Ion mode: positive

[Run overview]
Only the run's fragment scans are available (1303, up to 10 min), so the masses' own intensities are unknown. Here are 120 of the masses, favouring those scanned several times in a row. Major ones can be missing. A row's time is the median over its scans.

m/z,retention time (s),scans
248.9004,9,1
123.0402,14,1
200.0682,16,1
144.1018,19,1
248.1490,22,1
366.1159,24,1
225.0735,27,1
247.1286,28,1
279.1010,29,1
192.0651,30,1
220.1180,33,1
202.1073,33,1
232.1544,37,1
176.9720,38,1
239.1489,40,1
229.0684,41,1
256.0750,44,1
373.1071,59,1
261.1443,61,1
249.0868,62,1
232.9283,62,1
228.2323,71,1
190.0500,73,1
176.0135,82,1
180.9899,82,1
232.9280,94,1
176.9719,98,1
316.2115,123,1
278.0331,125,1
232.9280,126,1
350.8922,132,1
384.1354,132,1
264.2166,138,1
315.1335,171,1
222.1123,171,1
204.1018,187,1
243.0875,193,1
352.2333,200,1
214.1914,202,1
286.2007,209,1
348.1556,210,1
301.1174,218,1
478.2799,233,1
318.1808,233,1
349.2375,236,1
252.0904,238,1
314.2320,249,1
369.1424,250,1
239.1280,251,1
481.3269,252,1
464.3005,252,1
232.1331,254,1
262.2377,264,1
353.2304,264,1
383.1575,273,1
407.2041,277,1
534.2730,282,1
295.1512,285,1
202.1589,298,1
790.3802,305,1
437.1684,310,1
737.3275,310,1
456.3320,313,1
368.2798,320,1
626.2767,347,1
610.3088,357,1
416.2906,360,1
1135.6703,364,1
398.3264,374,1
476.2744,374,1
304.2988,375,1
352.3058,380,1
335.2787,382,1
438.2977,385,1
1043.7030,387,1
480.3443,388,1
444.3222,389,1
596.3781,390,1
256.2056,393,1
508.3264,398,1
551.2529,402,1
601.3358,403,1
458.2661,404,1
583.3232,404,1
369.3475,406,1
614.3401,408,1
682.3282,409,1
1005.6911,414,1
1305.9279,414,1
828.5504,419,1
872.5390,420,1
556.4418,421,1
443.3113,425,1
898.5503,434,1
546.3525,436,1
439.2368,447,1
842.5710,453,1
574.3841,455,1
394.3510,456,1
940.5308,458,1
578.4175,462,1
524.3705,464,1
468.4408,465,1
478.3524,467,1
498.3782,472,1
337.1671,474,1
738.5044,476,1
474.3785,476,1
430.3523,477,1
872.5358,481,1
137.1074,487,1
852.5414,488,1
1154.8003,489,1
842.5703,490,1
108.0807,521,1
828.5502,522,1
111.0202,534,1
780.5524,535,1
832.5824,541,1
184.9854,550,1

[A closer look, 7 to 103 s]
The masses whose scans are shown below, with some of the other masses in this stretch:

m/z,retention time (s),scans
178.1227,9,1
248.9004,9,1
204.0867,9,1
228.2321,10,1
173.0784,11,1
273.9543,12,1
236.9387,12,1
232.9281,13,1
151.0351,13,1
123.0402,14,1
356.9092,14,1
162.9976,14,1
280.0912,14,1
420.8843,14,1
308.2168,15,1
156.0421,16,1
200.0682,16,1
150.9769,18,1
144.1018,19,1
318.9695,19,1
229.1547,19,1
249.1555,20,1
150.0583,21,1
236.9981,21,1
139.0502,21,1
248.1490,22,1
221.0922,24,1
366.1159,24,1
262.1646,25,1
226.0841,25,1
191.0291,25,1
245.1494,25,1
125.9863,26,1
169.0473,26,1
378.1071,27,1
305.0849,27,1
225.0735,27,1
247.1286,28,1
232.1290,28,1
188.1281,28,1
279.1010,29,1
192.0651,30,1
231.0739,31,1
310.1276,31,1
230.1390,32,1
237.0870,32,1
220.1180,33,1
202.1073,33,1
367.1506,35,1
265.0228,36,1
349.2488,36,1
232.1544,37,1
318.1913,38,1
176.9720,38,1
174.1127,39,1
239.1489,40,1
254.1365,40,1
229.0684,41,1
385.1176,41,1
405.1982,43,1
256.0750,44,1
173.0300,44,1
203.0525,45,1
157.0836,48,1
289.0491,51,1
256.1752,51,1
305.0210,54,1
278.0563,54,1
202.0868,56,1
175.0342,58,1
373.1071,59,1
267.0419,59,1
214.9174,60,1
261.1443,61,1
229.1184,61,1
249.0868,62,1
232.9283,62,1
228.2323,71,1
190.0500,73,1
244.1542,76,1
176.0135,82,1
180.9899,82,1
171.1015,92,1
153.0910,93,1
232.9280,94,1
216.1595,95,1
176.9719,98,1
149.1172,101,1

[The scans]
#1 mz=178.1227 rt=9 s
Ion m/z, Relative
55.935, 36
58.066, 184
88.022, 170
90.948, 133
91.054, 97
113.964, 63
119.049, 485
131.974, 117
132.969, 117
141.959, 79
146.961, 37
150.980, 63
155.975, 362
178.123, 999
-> The ion is C11H16NO+.

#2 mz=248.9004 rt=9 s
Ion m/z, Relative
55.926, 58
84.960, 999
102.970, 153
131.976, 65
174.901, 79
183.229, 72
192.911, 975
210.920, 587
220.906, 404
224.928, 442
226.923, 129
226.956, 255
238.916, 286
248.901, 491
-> Reads as inorganic or metal-containing ion. Estimated probability 0.80.

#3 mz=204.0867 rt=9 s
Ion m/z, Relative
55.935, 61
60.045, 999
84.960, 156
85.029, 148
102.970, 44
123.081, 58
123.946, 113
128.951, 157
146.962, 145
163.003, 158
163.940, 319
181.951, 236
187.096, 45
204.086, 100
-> The ion is C8H14NO5+. A better scan would help confirm this. Some main peaks are unassigned, so the spectrum may be mixed.

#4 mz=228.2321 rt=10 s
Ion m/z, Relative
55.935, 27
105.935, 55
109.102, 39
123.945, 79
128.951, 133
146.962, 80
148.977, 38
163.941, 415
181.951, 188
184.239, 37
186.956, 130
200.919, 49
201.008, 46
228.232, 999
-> Reads as inorganic or metal-containing ion. Estimated probability 0.80.

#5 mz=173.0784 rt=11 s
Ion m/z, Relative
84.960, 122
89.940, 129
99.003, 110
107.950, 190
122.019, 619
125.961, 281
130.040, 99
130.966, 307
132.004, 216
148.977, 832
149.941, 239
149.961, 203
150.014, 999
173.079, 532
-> Reads as inorganic or metal-containing ion. A better scan would help confirm this. Estimated probability 0.78.

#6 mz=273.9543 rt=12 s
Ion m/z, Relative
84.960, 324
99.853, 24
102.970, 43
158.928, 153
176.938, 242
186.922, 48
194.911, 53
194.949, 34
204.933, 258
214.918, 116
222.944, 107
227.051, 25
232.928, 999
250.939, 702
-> Reads as inorganic or metal-containing ion. Estimated probability 0.80.

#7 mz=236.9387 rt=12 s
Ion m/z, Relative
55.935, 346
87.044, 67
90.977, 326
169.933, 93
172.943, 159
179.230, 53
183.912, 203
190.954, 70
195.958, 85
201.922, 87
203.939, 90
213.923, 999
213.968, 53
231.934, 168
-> Reads as inorganic or metal-containing ion. Estimated probability 0.80.

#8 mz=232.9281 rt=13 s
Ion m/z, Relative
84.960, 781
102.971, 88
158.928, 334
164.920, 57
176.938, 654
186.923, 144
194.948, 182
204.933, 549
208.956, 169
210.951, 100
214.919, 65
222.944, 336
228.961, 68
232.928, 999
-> Reads as inorganic or metal-containing ion. Estimated probability 0.80.

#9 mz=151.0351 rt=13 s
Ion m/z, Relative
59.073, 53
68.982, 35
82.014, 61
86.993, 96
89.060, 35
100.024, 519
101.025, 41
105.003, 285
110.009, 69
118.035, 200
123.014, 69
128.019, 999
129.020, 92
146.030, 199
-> Probably not a sample metabolite as such: magnesium adduct ion, MgC5H7N2O2+. Estimated probability 0.79.

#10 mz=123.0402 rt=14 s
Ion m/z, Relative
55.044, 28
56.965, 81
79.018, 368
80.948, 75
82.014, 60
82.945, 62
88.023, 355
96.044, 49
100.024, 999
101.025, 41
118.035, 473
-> Probably not a sample metabolite as such: magnesium adduct ion, MgC4H7N2O+. Estimated probability 0.70.

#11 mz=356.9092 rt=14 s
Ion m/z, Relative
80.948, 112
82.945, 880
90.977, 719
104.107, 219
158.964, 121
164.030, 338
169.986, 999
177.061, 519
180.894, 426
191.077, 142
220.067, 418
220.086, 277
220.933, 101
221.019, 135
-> Fragments with one fitting formula: 104.107 C5H14NO+.

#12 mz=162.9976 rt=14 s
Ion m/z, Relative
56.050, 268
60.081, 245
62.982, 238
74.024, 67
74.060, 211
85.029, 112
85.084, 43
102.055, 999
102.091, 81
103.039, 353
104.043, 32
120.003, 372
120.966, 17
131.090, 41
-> Reads as inorganic or metal-containing ion. A better scan would help confirm this. Estimated probability 0.64.

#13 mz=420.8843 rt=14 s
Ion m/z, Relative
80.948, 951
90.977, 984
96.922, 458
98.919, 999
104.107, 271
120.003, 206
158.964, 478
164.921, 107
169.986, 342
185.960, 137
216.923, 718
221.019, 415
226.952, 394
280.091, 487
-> Reads as inorganic or metal-containing ion. Estimated probability 0.80.

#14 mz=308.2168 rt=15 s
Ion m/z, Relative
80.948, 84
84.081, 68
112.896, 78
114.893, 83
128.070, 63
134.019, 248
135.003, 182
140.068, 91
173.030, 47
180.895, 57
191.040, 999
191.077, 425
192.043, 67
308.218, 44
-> Best ion formula, uncertain: C13H30N3O5+. A better scan would help confirm this. Some main peaks are unassigned, so the spectrum may be mixed.

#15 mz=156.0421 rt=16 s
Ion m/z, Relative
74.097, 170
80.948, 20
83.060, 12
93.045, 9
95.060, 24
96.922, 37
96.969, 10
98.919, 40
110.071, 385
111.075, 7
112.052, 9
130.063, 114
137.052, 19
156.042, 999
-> Reads as inorganic or metal-containing ion. A better scan would help confirm this. Estimated probability 0.78.

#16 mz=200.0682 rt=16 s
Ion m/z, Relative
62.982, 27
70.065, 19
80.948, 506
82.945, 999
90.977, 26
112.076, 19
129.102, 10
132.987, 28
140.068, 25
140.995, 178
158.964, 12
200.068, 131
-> The ion is C7H15KNO3+. Another ion of the same compound would help confirm this. Some main peaks are unassigned, so the spectrum may be mixed.

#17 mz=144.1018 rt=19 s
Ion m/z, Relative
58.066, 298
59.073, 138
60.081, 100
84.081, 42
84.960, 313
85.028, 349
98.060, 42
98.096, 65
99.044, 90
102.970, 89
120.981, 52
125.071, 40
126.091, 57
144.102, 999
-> The ion is C7H14NO2+. Estimated probability 0.99.
Structure candidates for C7H14NO2 [M]+, most likely first: 4-(trimethylammonio)but-2-enoate, C[N+](C)(C)CC=CC(=O)O 39%; not listed 61%
Assigned peaks: 58.066 = C3H8N+ (loss of C4H6O2); 60.081 = C3H10N+ (loss of C4H4O2); 84.081 = C5H10N+ (loss of C2H4O2); 85.028 = C4H5O2+ (loss of C3H9N); 98.060 = C5H8NO+ (loss of C2H6O); 98.096 = C6H12N+ (loss of CH2O2); 99.044 = C5H7O2+ (loss of C2H7N); 126.091 = C7H12NO+ (loss of H2O); 144.102 = C7H14NO2+ precursor

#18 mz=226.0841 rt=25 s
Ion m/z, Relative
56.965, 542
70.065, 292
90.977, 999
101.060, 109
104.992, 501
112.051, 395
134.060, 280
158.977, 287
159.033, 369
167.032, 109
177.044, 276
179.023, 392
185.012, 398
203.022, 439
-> Best ion formula, uncertain: C9H17KNO3+. Another ion of the same compound would help confirm this. Some main peaks are unassigned, so the spectrum may be mixed.

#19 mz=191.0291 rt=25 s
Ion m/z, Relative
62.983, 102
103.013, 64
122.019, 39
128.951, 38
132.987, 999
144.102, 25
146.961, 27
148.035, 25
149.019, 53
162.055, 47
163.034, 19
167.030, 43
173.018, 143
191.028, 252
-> Reads as inorganic or metal-containing ion. Estimated probability 0.80.

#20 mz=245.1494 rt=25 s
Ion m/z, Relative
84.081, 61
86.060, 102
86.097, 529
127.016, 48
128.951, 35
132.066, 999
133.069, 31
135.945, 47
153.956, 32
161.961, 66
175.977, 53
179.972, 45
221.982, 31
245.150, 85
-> The ion is C11H21N2O4+. A better scan would help confirm this. Estimated probability 0.97.
Assigned peaks: 84.081 = C5H10N+ (loss of C6H11NO4); 86.060 = C4H8NO+ (loss of C7H13NO3); 86.097 = C5H12N+ (loss of C6H9NO4); 132.066 = C5H10NO3+ (loss of C6H11NO); 245.150 = C11H21N2O4+ precursor

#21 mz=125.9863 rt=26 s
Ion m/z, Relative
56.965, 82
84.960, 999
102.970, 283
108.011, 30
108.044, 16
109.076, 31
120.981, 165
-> Probably not a sample metabolite as such: calcium adduct ion, CaC3H4NO2+. Estimated probability 0.65.

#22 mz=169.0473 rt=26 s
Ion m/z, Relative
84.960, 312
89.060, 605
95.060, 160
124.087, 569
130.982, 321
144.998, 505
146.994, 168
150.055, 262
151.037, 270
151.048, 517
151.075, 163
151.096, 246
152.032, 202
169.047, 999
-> Best ion formula, uncertain: C6H10NaO4+. Some main peaks are unassigned, so the spectrum may be mixed.

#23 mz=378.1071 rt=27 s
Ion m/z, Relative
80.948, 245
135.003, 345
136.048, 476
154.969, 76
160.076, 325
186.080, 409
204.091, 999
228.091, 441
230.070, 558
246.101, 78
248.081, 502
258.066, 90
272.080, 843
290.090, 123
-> Not annotated.

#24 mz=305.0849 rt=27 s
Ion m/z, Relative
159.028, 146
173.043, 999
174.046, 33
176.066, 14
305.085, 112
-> Ion C11H14N4NaO5+, likely [M+Na]+ of C11H14N4O5; structure open. Estimated probability 0.88.
Structure candidates for C11H14N4O5 [M+Na]+, most likely first: 1-Methylinosine, Cn1cnc2c(ncn2C2OC(CO)C(O)C2O)c1=O 8%; 6-O-methylinosine, COc1ncnc2c1ncn2C1OC(CO)C(O)C1O 3%; not listed 89%
Assigned peaks: 159.028 = C5H4N4NaO+ (loss of C6H10O4); 173.043 = C6H6N4NaO+ (loss of C5H8O4); 305.085 = C11H14N4NaO5+ precursor

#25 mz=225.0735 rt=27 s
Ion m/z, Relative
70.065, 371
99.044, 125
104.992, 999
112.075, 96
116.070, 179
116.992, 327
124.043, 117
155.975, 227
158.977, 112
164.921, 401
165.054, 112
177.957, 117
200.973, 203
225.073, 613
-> Fragments with one fitting formula: 116.070 C5H10NO2+, 99.044 C5H7O2+, 70.065 C4H8N+.

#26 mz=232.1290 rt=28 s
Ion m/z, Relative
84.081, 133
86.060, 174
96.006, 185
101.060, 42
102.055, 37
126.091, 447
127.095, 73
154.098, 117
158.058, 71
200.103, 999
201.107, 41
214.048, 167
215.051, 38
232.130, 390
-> The ion is C9H18N3O4+. Estimated probability 0.93.
Assigned peaks: 84.081 = C5H10N+ (loss of C4H8N2O4); 86.060 = C4H8NO+ (loss of C5H10N2O3); 101.060 = C5H9O2+ (loss of C4H9N3O2); 126.091 = C7H12NO+ (loss of C2H6N2O3); 154.098 = C7H12N3O+ (loss of C2H6O3); 200.103 = C8H14N3O3+ (loss of CH4O); 232.130 = C9H18N3O4+ precursor

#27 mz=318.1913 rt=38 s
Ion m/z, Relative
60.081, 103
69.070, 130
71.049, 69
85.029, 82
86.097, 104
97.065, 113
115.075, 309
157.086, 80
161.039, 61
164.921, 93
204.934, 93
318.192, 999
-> The ion is C15H28NO6+. Estimated probability 0.99.
Assigned peaks: 60.081 = C3H10N+; 69.070 = C5H9+; 71.049 = C4H7O+; 85.029 = C4H5O2+; 86.097 = C5H12N+; 97.065 = C6H9O+; 115.075 = C6H11O2+; 157.086 = C8H13O3+ (loss of C7H15NO3); 318.192 = C15H28NO6+ precursor

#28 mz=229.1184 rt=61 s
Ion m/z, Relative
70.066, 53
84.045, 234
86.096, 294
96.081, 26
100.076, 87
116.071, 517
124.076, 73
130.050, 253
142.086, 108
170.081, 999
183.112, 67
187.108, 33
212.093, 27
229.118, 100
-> Ion C10H17N2O4+, likely [M+H]+ of C10H16N2O4; structure open. Estimated probability 0.86.
Assigned peaks: 70.066 = C4H8N+ (loss of C6H9NO4); 84.045 = C4H6NO+ (loss of C6H11NO3); 86.096 = C5H12N+ (loss of C5H5NO4); 100.076 = C5H10NO+ (loss of C5H7NO3); 116.071 = C5H10NO2+ (loss of C5H7NO2); 124.076 = C7H10NO+ (loss of C3H7NO3); 130.050 = C5H8NO3+ (loss of C5H9NO); 142.086 = C7H12NO2+ (loss of C3H5NO2); 170.081 = C8H12NO3+ (loss of C2H5NO); 183.112 = C9H15N2O2+ (loss of CH2O2); 229.118 = C10H17N2O4+ precursor

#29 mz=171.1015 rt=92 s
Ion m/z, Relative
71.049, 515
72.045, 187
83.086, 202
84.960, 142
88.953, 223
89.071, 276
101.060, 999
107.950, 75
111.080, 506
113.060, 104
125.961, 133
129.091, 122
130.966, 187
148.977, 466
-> The ion is C9H15O3+. Estimated probability 0.99.
Structure candidates for C9H14O3 [M+H]+, most likely first: 3-acetylheptane-2,6-dione, CC(=O)CCC(C(C)=O)C(C)=O 13%; nonane-2,4,6-trione, CCCC(=O)CC(=O)CC(C)=O 7%; not listed 80%
Assigned peaks: 71.049 = C4H7O+ (loss of C5H8O2); 83.086 = C6H11+ (loss of C3H4O3); 101.060 = C5H9O2+ (loss of C4H6O); 111.080 = C7H11O+ (loss of C2H4O2); 113.060 = C6H9O2+ (loss of C3H6O); 129.091 = C7H13O2+ (loss of C2H2O)

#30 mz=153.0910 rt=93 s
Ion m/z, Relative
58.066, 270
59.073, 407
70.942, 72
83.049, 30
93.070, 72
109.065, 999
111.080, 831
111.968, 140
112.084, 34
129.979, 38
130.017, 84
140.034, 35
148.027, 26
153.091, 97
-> The ion is C9H13O2+. Estimated probability 0.99.
Structure candidates for C9H12O2 [M+H]+, most likely first: Cc1ccc(C(C)CC=O)o1 26%; not listed 74%
Assigned peaks: 93.070 = C7H9+ (loss of C2H4O2); 109.065 = C7H9O+ (loss of C2H4O); 111.080 = C7H11O+ (loss of C2H2O); 153.091 = C9H13O2+ precursor

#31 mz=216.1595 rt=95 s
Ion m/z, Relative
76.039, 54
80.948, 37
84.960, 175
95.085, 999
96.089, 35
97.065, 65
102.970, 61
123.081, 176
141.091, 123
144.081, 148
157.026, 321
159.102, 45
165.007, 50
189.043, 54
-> The ion is C11H22NO3+. Estimated probability 0.97.
Assigned peaks: 76.039 = C2H6NO2+ (loss of C9H16O); 95.085 = C7H11+ (loss of C4H11NO3); 97.065 = C6H9O+ (loss of C5H13NO2); 123.081 = C8H11O+; 141.091 = C8H13O2+ (loss of C3H9NO); 159.102 = C8H15O3+ (loss of C3H7N)

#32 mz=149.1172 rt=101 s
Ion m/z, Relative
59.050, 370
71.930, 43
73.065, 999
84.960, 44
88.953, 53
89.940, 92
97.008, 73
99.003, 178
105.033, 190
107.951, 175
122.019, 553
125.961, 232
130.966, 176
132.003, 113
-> Ion C7H17O3+, likely [M+H]+ of C7H16O3; structure open.

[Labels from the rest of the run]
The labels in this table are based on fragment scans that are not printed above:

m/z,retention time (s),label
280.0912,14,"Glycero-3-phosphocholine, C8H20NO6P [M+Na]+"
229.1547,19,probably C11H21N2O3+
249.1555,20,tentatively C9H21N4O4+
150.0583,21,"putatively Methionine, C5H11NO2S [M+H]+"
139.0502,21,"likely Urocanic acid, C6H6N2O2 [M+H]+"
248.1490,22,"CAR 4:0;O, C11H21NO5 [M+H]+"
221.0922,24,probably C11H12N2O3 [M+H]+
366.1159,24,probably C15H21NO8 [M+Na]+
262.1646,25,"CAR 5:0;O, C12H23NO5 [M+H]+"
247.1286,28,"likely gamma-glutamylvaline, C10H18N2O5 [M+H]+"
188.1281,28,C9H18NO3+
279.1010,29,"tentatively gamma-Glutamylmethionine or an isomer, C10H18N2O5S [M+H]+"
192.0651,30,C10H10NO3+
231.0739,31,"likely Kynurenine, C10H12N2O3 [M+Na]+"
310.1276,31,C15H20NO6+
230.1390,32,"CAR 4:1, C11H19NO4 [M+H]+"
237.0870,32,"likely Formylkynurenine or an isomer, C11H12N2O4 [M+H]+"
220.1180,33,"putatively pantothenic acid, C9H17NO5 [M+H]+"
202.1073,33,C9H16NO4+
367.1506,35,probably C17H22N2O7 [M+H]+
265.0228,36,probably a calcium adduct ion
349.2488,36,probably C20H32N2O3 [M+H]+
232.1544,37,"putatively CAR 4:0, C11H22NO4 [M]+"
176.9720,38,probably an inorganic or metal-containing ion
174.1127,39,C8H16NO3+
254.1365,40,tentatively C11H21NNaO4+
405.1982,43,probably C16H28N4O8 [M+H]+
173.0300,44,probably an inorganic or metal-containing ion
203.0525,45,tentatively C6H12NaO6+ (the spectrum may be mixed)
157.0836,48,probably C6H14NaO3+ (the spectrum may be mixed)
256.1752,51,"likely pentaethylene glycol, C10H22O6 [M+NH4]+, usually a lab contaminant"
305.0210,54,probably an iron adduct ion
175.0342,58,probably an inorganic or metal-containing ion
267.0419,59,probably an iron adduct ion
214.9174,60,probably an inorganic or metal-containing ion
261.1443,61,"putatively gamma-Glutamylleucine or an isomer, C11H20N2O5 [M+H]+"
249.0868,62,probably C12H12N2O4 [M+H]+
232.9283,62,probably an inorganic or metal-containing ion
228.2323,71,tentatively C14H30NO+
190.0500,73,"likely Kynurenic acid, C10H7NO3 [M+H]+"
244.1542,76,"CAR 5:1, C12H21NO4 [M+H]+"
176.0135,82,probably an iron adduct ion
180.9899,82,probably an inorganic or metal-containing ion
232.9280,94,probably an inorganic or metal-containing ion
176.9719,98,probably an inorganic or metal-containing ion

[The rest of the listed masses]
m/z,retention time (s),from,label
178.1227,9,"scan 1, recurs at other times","probably C11H16NO+ (perhaps background, or a peak's tail)"
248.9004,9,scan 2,probably an inorganic or metal-containing ion
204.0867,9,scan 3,probably C8H14NO5+ (the spectrum may be mixed)
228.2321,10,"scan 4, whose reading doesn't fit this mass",unknown
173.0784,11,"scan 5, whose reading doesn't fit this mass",unknown
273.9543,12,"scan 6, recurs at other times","probably an inorganic or metal-containing ion (perhaps background, or a peak's tail)"
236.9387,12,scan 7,probably an inorganic or metal-containing ion
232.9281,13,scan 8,probably an inorganic or metal-containing ion
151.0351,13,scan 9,probably a magnesium adduct ion
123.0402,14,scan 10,probably a magnesium adduct ion
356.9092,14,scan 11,unknown
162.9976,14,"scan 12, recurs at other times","probably an inorganic or metal-containing ion (perhaps background, or a peak's tail)"
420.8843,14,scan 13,probably an inorganic or metal-containing ion
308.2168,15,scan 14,tentatively C13H30N3O5+ (the spectrum may be mixed)
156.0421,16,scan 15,probably an inorganic or metal-containing ion
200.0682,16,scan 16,probably C7H15KNO3+ (the spectrum may be mixed)
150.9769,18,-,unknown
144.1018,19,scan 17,C7H14NO2+
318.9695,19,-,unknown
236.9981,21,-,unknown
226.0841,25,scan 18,tentatively C9H17KNO3+ (the spectrum may be mixed)
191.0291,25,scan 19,probably an inorganic or metal-containing ion
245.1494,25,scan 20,probably C11H21N2O4+
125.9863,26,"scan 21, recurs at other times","probably a calcium adduct ion (perhaps background, or a peak's tail)"
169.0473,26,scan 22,tentatively C6H10NaO4+ (the spectrum may be mixed)
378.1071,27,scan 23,unknown
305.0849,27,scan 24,probably C11H14N4O5 [M+Na]+
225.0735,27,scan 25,unknown
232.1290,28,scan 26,C9H18N3O4+
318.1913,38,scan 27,C15H28NO6+
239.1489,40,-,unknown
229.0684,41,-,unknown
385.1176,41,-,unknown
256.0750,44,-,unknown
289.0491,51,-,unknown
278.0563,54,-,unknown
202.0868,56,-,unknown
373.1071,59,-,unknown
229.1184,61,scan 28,probably C10H16N2O4 [M+H]+
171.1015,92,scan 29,C9H15O3+
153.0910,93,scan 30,C9H13O2+
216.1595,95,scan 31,C11H22NO3+
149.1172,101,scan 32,probably C7H16O3 [M+H]+